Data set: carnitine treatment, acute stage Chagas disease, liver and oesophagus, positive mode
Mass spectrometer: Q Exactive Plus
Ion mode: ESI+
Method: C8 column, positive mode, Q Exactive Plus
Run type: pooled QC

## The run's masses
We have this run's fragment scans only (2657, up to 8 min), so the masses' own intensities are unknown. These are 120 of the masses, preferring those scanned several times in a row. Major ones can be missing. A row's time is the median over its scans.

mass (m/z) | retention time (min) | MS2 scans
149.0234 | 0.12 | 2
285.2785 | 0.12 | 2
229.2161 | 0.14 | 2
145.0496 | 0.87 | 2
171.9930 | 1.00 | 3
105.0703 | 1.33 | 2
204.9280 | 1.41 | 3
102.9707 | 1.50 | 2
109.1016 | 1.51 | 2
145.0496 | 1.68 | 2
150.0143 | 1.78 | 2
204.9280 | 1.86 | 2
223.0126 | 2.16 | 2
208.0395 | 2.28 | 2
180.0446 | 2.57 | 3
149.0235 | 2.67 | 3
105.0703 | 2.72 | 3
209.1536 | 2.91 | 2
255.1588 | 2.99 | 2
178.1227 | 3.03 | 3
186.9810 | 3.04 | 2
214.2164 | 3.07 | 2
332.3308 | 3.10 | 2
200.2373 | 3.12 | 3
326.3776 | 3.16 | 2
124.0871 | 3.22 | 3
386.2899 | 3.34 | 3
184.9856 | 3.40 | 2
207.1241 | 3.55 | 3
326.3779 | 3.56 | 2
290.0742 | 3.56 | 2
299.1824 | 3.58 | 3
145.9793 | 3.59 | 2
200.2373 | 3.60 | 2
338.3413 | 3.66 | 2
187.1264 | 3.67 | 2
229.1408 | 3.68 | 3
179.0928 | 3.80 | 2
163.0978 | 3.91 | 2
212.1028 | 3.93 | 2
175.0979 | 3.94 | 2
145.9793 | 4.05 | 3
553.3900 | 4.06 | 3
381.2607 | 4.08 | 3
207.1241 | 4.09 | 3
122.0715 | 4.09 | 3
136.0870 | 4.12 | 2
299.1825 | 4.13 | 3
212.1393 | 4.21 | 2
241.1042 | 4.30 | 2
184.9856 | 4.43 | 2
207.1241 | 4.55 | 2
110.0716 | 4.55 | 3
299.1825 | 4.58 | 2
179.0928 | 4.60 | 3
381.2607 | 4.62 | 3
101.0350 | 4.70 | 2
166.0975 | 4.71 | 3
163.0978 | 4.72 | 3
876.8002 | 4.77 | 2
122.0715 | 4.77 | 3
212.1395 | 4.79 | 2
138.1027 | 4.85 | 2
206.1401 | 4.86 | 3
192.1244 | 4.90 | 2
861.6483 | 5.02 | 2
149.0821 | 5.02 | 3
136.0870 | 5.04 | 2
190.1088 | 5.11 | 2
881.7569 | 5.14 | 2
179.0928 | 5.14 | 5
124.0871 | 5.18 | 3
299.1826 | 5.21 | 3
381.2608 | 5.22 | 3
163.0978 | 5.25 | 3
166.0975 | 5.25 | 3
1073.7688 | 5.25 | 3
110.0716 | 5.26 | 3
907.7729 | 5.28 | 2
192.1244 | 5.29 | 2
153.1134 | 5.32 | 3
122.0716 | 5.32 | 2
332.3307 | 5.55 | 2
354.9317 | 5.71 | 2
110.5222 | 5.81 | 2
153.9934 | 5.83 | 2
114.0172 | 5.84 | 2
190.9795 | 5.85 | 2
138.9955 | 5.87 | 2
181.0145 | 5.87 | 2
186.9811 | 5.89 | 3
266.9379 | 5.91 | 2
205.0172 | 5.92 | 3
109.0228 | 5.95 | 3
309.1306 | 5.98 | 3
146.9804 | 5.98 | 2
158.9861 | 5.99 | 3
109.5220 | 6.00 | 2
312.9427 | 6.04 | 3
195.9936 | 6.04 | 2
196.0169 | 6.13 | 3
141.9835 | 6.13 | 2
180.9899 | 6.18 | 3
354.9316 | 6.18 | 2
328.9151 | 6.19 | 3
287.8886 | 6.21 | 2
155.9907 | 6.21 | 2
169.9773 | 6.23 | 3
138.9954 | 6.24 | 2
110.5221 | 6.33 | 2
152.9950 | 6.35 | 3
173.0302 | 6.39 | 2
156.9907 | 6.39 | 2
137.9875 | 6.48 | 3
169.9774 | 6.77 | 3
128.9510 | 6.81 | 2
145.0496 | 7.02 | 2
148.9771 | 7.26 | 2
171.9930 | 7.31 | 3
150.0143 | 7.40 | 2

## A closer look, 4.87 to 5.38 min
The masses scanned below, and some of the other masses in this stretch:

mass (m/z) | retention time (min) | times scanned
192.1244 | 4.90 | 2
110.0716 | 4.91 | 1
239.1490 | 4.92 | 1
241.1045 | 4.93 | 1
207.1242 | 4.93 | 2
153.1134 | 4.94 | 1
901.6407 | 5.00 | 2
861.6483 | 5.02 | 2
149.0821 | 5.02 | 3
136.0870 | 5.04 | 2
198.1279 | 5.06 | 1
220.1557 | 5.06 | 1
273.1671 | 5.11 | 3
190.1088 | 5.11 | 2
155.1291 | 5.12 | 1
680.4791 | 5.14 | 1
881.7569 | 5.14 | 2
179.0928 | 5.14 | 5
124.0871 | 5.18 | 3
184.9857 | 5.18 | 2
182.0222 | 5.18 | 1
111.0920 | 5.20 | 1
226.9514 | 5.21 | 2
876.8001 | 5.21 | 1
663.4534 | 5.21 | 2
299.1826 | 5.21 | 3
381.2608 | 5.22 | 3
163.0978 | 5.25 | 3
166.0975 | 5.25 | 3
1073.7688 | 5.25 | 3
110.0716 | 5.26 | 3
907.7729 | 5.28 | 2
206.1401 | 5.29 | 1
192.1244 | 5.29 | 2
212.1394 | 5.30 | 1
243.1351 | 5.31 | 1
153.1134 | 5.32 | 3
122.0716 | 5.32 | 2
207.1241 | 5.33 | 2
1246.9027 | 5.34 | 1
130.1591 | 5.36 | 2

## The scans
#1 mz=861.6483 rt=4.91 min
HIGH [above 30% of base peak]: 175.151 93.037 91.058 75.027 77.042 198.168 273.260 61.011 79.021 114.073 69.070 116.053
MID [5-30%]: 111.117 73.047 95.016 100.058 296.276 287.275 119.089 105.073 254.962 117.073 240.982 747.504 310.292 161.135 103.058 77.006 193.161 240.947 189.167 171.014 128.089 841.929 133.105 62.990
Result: Ion formula probably C50H90N2O7P+. This ion alone may not settle the call. Much of the strong signal is not assigned to this ion.

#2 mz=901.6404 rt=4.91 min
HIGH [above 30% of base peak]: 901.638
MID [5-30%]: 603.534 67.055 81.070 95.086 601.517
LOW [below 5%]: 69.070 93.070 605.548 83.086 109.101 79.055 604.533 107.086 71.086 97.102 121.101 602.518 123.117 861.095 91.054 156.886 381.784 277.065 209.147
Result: Low-mass fragments fit 123.117 C9H15+, 121.101 C9H13+, 109.101 C8H13+, 107.086 C8H11+, 97.102 C7H13+, 95.086 C7H11+, 93.070 C7H9+, 91.054 C7H7+, 83.086 C6H11+, 81.070 C6H9+, 79.055 C6H7+, 71.086 C5H11+, 69.070 C5H9+, 67.055 C5H7+.

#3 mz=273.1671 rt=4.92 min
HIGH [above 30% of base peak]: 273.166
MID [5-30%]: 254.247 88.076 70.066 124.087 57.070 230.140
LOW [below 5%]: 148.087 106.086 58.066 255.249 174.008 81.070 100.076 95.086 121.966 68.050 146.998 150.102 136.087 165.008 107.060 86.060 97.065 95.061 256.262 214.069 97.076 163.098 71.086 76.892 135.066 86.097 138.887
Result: Low-mass fragments fit 150.102 C8H12N3+, 148.087 C8H10N3+, 136.087 C7H10N3+, 124.087 C6H10N3+, 107.060 C6H7N2+, 106.086 C4H12NO2+, 100.076 C5H10NO+, 97.076 C5H9N2+, 95.086 C7H11+, 95.061 C5H7N2+, 88.076 C4H10NO+, 86.097 C5H12N+, 86.060 C4H8NO+, 81.070 C6H9+, 71.086 C5H11+, 70.066 C4H8N+, 68.050 C4H6N+, 58.066 C3H8N+, 57.070 C4H9+. Often a marker: 70.066 (proline immonium); isomers are possible.

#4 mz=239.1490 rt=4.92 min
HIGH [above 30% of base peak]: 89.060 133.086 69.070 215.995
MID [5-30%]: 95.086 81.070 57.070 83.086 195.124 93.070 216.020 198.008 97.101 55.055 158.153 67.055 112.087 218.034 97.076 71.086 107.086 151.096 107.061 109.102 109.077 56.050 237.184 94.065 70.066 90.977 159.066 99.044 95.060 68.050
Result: C10H23O6+; most likely C10H22O6 as [M+H]+. No structure assigned. (p = 0.80).
Structure candidates for C10H22O6 [M+H]+, most likely first: pentaethylene glycol, OCCOCCOCCOCCOCCO 42%; something else 58%
Annotated peaks: 195.124 C8H19O5+ loss of C2H4O; 151.096 C6H15O4+ loss of C4H8O2; 133.086 C6H13O3+ loss of C4H10O3; 109.102 C8H13+; 107.086 C8H11+; 99.044 C5H7O2+; 97.101 C7H13+; 95.086 C7H11+; 93.070 C7H9+; 89.060 C4H9O2+ loss of C6H14O4; 83.086 C6H11+; 81.070 C6H9+; 71.086 C5H11+ loss of C5H12O6; 69.070 C5H9+; 67.055 C5H7+; 57.070 C4H9+ loss of C6H14O6; 55.055 C4H7+

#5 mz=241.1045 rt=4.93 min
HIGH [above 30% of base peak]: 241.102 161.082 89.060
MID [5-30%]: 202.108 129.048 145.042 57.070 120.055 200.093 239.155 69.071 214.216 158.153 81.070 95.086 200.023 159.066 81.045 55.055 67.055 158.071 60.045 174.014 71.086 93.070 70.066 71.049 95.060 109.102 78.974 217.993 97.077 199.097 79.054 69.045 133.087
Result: Low-mass fragments fit 158.071 C9H8N3+, 120.055 C6H6N3+, 109.102 C8H13+, 95.086 C7H11+, 95.060 C5H7N2+, 89.060 C4H9O2+, 81.070 C6H9+, 79.054 C6H7+, 71.086 C5H11+, 71.049 C4H7O+, 69.071 C5H9+, 67.055 C5H7+, 60.045 C2H6NO+, 57.070 C4H9+, 55.055 C4H7+. Often a marker: 89.060 (polyethylene glycol unit); isomers are possible.

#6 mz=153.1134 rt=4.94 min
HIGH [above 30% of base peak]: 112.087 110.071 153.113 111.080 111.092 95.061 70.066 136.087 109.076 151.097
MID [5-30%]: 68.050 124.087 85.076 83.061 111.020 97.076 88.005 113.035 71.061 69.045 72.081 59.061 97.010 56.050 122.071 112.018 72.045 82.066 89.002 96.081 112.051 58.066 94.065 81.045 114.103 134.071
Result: Ion formula C7H13N4+; adduct and structure open. (p = 0.98).
Annotated peaks: 153.113 C7H13N4+ (precursor); 136.087 C7H10N3+ loss of NH3; 124.087 C6H10N3+ loss of CH3N; 122.071 C6H8N3+ loss of CH5N; 114.103 C5H12N3+ loss of C2HN; 112.087 C5H10N3+ loss of C2H3N; 111.092 C6H11N2+ loss of CH2N2; 110.071 C5H8N3+ loss of C2H5N; 109.076 C6H9N2+ loss of CH4N2; 97.076 C5H9N2+ loss of C2H4N2; 96.081 C6H10N+ loss of CH3N3; 95.061 C5H7N2+ loss of C2H6N2; 94.065 C6H8N+ loss of CH5N3; 85.076 C4H9N2+ loss of C3H4N2; 83.061 C4H7N2+ loss of C3H6N2; 82.066 C5H8N+ loss of C2H5N3; 81.045 C4H5N2+ loss of C3H8N2; 72.081 C4H10N+ loss of C3H3N3; 71.061 C3H7N2+ loss of C4H6N2; 70.066 C4H8N+ loss of C3H5N3; 69.045 C3H5N2+ loss of C4H8N2; 68.050 C4H6N+ loss of C3H7N3; 59.061 C2H7N2+ loss of C5H6N2; 58.066 C3H8N+ loss of C4H5N3; 56.050 C3H6N+ loss of C4H7N3

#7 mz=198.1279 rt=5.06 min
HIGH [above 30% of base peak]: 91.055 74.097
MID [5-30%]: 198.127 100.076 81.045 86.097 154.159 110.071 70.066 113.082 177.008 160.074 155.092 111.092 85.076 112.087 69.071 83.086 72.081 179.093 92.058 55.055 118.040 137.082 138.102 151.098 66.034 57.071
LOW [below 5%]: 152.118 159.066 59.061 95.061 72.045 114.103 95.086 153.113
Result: Ion formula C14H16N+; adduct and structure open. (p = 1.00).
Annotated peaks: 198.127 C14H16N+ (precursor); 91.055 C7H7+ loss of C7H9N; 83.086 C6H11+ loss of C8H5N; 72.081 C4H10N+ loss of C10H6; 70.066 C4H8N+ loss of C10H8; 69.071 C5H9+ loss of C9H7N; 66.034 C4H4N+ loss of C10H12; 57.071 C4H9+ loss of C10H7N; 55.055 C4H7+ loss of C10H9N

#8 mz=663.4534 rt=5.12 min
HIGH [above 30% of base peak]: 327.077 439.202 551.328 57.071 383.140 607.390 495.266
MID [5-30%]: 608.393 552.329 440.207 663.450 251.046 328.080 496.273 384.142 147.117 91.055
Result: C42H63O4P, [M+H]+: Tris(2,4-di-tert-butylphenyl)phosphate or an isomer (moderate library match). CC(C)(C)c1ccc(OP(=O)(Oc2ccc(C(C)(C)C)cc2C(C)(C)C)Oc2ccc(C(C)(C)C)cc2C(C)(C)C)c(C(C)(C)C)c1.
Annotated peaks: 663.450 C42H64O4P+ (precursor); 607.390 C38H56O4P+ loss of C4H8; 551.328 C34H48O4P+ loss of C8H16; 496.273 C30H41O4P+•; 495.266 C30H40O4P+ loss of C12H24; 439.202 C26H32O4P+; 383.140 C22H24O4P+; 327.077 C18H16O4P+

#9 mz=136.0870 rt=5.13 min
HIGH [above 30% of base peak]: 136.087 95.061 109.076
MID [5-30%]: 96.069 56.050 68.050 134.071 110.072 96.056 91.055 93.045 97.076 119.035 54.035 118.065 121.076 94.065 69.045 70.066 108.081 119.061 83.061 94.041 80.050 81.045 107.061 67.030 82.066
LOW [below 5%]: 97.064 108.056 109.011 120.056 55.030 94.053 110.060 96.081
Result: Ion formula C7H10N3+; adduct and structure open. (p = 1.00).
Annotated peaks: 136.087 C7H10N3+ (precursor); 120.056 C6H6N3+ loss of CH4; 119.061 C7H7N2+ loss of NH3; 110.072 C5H8N3+ loss of C2H2; 109.076 C6H9N2+ loss of HCN; 108.056 C5H6N3+ loss of C2H4; 107.061 C6H7N2+ loss of CH3N; 97.076 C5H9N2+ loss of C2HN; 96.081 C6H10N+ loss of CN2; 96.056 C4H6N3+ loss of C3H4; 95.061 C5H7N2+ loss of C2H3N; 94.065 C6H8N+ loss of CH2N2; 94.041 C4H4N3+ loss of C3H6; 93.045 C5H5N2+ loss of C2H5N; 83.061 C4H7N2+ loss of C3H3N; 82.066 C5H8N+ loss of C2H2N2; 81.045 C4H5N2+ loss of C3H5N; 80.050 C5H6N+ loss of C2H4N2; 70.066 C4H8N+ loss of C3H2N2; 69.045 C3H5N2+ loss of C4H5N; 68.050 C4H6N+ loss of C3H4N2; 67.030 C3H3N2+ loss of C4H7N; 56.050 C3H6N+ loss of C4H4N2; 55.030 C2H3N2+ loss of C5H7N; 54.035 C3H4N+ loss of C4H6N2

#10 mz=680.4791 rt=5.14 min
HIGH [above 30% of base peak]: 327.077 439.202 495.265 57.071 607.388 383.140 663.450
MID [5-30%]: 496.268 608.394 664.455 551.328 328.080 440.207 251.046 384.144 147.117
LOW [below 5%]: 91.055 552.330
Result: Elutes with scan 8, and together they fit one molecule, C42H63O4P, as [M+H]+ there and [M+NH4]+ here. [M+NH4]+ of C42H63O4P, probably Tris(2,4-di-tert-butylphenyl)phosphate, CC(C)(C)c1ccc(OP(=O)(Oc2ccc(C(C)(C)C)cc2C(C)(C)C)Oc2ccc(C(C)(C)C)cc2C(C)(C)C)c(C(C)(C)C)c1. (p = 0.72).
Structure candidates for C42H63O4P [M+NH4]+, most likely first: Tris(2,4-di-tert-butylphenyl)phosphate, CC(C)(C)c1ccc(OP(=O)(Oc2ccc(C(C)(C)C)cc2C(C)(C)C)Oc2ccc(C(C)(C)C)cc2C(C)(C)C)c(C(C)(C)C)c1 72%; something else 28%
Annotated peaks: 551.328 C34H48O4P+ loss of C8H19N; 495.265 C30H40O4P+ loss of C12H27N; 439.202 C26H32O4P+; 383.140 C22H24O4P+; 327.077 C18H16O4P+; 251.046 C12H12O4P+; 147.117 C11H15+; 57.071 C4H9+ from *C(C)(C)C

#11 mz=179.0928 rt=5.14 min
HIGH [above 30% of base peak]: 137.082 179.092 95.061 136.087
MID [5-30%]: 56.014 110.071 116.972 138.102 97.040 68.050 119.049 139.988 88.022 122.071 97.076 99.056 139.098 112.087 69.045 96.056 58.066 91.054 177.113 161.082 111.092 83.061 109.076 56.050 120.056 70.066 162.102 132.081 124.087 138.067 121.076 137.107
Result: Ion formula C8H11N4O+; adduct and structure open. (p = 0.98).
Annotated peaks: 179.092 C8H11N4O+ (precursor); 161.082 C8H9N4+ loss of H2O; 138.067 C6H8N3O+ loss of C2H3N; 137.082 C6H9N4+ loss of C2H2O; 136.087 C7H10N3+ loss of HNCO; 124.087 C6H10N3+ loss of C2HNO; 122.071 C6H8N3+ loss of C2H3NO; 121.076 C7H9N2+ loss of CH2N2O; 120.056 C6H6N3+ loss of C2H5NO; 112.087 C5H10N3+ loss of C3HNO; 111.092 C6H11N2+ loss of C2N2O; 110.071 C5H8N3+ loss of C3H3NO; 109.076 C6H9N2+ loss of C2H2N2O; 99.056 C4H7N2O+ loss of C4H4N2; 97.076 C5H9N2+ loss of C3H2N2O; 97.040 C4H5N2O+ loss of C4H6N2; 96.056 C4H6N3+ loss of C4H5NO; 95.061 C5H7N2+ loss of C3H4N2O; 83.061 C4H7N2+ loss of C4H4N2O; 70.066 C4H8N+ loss of C4H3N3O; 69.045 C3H5N2+ loss of C5H6N2O; 68.050 C4H6N+ loss of C4H5N3O; 58.066 C3H8N+ loss of C5H3N3O; 56.050 C3H6N+ loss of C5H5N3O; 56.014 C2H2NO+ loss of C6H9N3

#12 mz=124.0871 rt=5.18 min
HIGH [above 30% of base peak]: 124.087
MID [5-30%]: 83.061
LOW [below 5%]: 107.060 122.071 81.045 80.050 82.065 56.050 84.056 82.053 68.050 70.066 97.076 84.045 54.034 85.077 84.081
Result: Ion formula C6H10N3+; adduct and structure open. (p = 1.00).
Annotated peaks: 124.087 C6H10N3+ (precursor); 107.060 C6H7N2+ loss of NH3; 97.076 C5H9N2+ loss of HCN; 85.077 C4H9N2+ loss of C2HN; 84.081 C5H10N+ loss of CN2; 84.056 C3H6N3+ loss of C3H4; 83.061 C4H7N2+ loss of C2H3N; 82.065 C5H8N+ loss of CH2N2; 81.045 C4H5N2+ loss of C2H5N; 80.050 C5H6N+ loss of CH4N2; 70.066 C4H8N+ loss of C2H2N2; 68.050 C4H6N+ loss of C2H4N2; 56.050 C3H6N+ loss of C3H4N2; 54.034 C3H4N+ loss of C3H6N2

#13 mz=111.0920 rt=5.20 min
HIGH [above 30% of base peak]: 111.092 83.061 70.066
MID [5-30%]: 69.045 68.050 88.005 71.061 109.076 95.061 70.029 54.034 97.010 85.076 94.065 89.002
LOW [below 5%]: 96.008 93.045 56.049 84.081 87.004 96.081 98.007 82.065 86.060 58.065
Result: Ion formula C6H11N2+; adduct and structure open. (p = 0.95).
Annotated peaks: 111.092 C6H11N2+ (precursor); 95.061 C5H7N2+ loss of CH4; 94.065 C6H8N+ loss of NH3; 85.076 C4H9N2+ loss of C2H2; 84.081 C5H10N+ loss of HCN; 83.061 C4H7N2+ loss of C2H4; 82.065 C5H8N+ loss of CH3N; 71.061 C3H7N2+ loss of C3H4; 70.066 C4H8N+ loss of C2H3N; 69.045 C3H5N2+ loss of C3H6; 68.050 C4H6N+ loss of C2H5N; 56.049 C3H6N+ loss of C3H5N; 54.034 C3H4N+ loss of C3H7N

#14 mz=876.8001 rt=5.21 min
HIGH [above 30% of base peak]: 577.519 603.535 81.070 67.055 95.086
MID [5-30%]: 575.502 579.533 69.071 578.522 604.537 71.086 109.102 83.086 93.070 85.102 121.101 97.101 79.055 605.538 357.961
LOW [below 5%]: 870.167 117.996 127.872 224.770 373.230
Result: Lipid: TG 52:2 (C55H102O6, [M+NH4]+). Sum composition; the individual chains are not resolved.
Annotated peaks: 603.535 C39H71O4+; 579.533 C37H71O4+; 577.519 C37H69O4+; 575.502 C37H67O4+; 121.101 C9H13+; 109.102 C8H13+; 97.101 C7H13+; 95.086 C7H11+; 93.070 C7H9+; 85.102 C6H13+; 83.086 C6H11+; 81.070 C6H9+; 79.055 C6H7+; 71.086 C5H11+; 69.071 C5H9+; 67.055 C5H7+

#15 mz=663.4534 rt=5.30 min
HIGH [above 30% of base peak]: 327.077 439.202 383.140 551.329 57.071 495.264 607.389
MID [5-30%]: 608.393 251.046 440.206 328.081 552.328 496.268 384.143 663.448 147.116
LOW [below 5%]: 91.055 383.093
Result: Appears at about the same time as scan 10, and the two masses fit one molecule, C42H63O4P, as [M+NH4]+ there and [M+H]+ here. Tentative: Tris(2,4-di-tert-butylphenyl)phosphate (C42H63O4P, [M+H]+), CC(C)(C)c1ccc(OP(=O)(Oc2ccc(C(C)(C)C)cc2C(C)(C)C)Oc2ccc(C(C)(C)C)cc2C(C)(C)C)c(C(C)(C)C)c1, or a close isomer.
Annotated peaks: 663.448 C42H64O4P+ (precursor); 607.389 C38H56O4P+ loss of C4H8; 551.329 C34H48O4P+ loss of C8H16; 495.264 C30H40O4P+ loss of C12H24; 439.202 C26H32O4P+; 383.140 C22H24O4P+; 327.077 C18H16O4P+

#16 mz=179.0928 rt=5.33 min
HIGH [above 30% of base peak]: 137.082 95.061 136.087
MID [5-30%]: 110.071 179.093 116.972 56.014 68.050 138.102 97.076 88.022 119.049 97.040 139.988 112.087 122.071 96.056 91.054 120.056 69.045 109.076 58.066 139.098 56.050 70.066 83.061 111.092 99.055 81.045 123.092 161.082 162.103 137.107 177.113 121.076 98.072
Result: Ion formula C8H11N4O+; adduct and structure open. (p = 0.97).
Annotated peaks: 179.093 C8H11N4O+ (precursor); 161.082 C8H9N4+ loss of H2O; 137.082 C6H9N4+ loss of C2H2O; 136.087 C7H10N3+ loss of HNCO; 123.092 C7H11N2+ loss of CN2O; 122.071 C6H8N3+ loss of C2H3NO; 121.076 C7H9N2+ loss of CH2N2O; 120.056 C6H6N3+ loss of C2H5NO; 112.087 C5H10N3+ loss of C3HNO; 111.092 C6H11N2+ loss of C2N2O; 110.071 C5H8N3+ loss of C3H3NO; 109.076 C6H9N2+ loss of C2H2N2O; 99.055 C4H7N2O+ loss of C4H4N2; 98.072 C4H8N3+ loss of C4H3NO; 97.076 C5H9N2+ loss of C3H2N2O; 97.040 C4H5N2O+ loss of C4H6N2; 96.056 C4H6N3+ loss of C4H5NO; 95.061 C5H7N2+ loss of C3H4N2O; 83.061 C4H7N2+ loss of C4H4N2O; 81.045 C4H5N2+ loss of C4H6N2O; 70.066 C4H8N+ loss of C4H3N3O; 69.045 C3H5N2+ loss of C5H6N2O; 68.050 C4H6N+ loss of C4H5N3O; 58.066 C3H8N+ loss of C5H3N3O; 56.050 C3H6N+ loss of C5H5N3O; 56.014 C2H2NO+ loss of C6H9N3

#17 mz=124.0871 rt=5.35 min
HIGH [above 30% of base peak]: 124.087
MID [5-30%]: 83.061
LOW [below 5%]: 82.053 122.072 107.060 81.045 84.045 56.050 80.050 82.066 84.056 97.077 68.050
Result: Ion formula C6H10N3+; adduct and structure open. (p = 1.00). Class: Diazines.
Annotated peaks: 124.087 C6H10N3+ (precursor); 107.060 C6H7N2+ loss of NH3; 97.077 C5H9N2+ loss of HCN; 84.056 C3H6N3+ loss of C3H4; 83.061 C4H7N2+ loss of C2H3N; 82.066 C5H8N+ loss of CH2N2; 81.045 C4H5N2+ loss of C2H5N; 80.050 C5H6N+ loss of CH4N2; 68.050 C4H6N+ loss of C2H4N2; 56.050 C3H6N+ loss of C3H4N2

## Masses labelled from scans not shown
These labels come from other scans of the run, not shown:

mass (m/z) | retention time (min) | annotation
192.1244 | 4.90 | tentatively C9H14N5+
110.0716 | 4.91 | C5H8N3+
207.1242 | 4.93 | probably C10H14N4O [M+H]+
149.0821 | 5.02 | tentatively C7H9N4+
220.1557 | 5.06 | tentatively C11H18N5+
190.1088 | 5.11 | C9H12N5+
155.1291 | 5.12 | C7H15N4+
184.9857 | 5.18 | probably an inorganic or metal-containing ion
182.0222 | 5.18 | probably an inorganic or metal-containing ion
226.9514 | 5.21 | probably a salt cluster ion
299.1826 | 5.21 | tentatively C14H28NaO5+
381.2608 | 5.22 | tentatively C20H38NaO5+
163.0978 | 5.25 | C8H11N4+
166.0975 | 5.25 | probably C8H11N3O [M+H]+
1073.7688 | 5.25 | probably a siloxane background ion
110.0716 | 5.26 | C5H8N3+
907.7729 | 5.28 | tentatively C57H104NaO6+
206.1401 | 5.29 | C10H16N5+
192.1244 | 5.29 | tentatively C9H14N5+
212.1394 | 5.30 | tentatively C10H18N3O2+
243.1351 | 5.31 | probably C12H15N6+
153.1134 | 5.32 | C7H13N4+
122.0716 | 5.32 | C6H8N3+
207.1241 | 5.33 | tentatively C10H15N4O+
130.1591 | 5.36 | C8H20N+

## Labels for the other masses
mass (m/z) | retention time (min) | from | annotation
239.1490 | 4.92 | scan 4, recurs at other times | probably C10H22O6 [M+H]+ (perhaps background, or a peak's tail)
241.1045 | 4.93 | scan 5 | no label
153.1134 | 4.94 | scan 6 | C7H13N4+
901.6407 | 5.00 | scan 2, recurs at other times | no label (perhaps background, or a peak's tail)
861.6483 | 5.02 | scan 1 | tentatively C50H90N2O7P+ (the spectrum may be mixed)
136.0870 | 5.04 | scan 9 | C7H10N3+
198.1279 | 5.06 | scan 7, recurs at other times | C14H16N+ (perhaps background, or a peak's tail)
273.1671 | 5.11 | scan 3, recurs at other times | no label (perhaps background, or a peak's tail)
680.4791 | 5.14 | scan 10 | likely Tris(2,4-di-tert-butylphenyl)phosphate, C42H63O4P [M+NH4]+, usually a lab contaminant
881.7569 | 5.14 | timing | probably [M+Na]+ of the molecule that gives 876.8001 (TG 52:2)
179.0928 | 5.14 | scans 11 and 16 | C8H11N4O+
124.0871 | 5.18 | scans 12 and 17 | C6H10N3+
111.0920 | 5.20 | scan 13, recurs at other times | C6H11N2+ (perhaps background, or a peak's tail)
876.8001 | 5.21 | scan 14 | TG 52:2, C55H102O6 [M+NH4]+
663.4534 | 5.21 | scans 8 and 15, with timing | probably [M+H]+ of the molecule that gives 680.4791 (likely Tris(2,4-di-tert-butylphenyl)phosphate), usually a lab contaminant
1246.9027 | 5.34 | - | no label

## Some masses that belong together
- At 5.14 min, 2 masses probably come from one molecule, likely Tris(2,4-di-tert-butylphenyl)phosphate (C42H63O4P), usually a lab contaminant: 680.4791 [M+NH4]+ and 663.4534 [M+H]+.
- At 5.21 min, 2 masses probably come from one molecule, TG 52:2 (C55H102O6): 876.8001 [M+NH4]+ and 881.7569 [M+Na]+.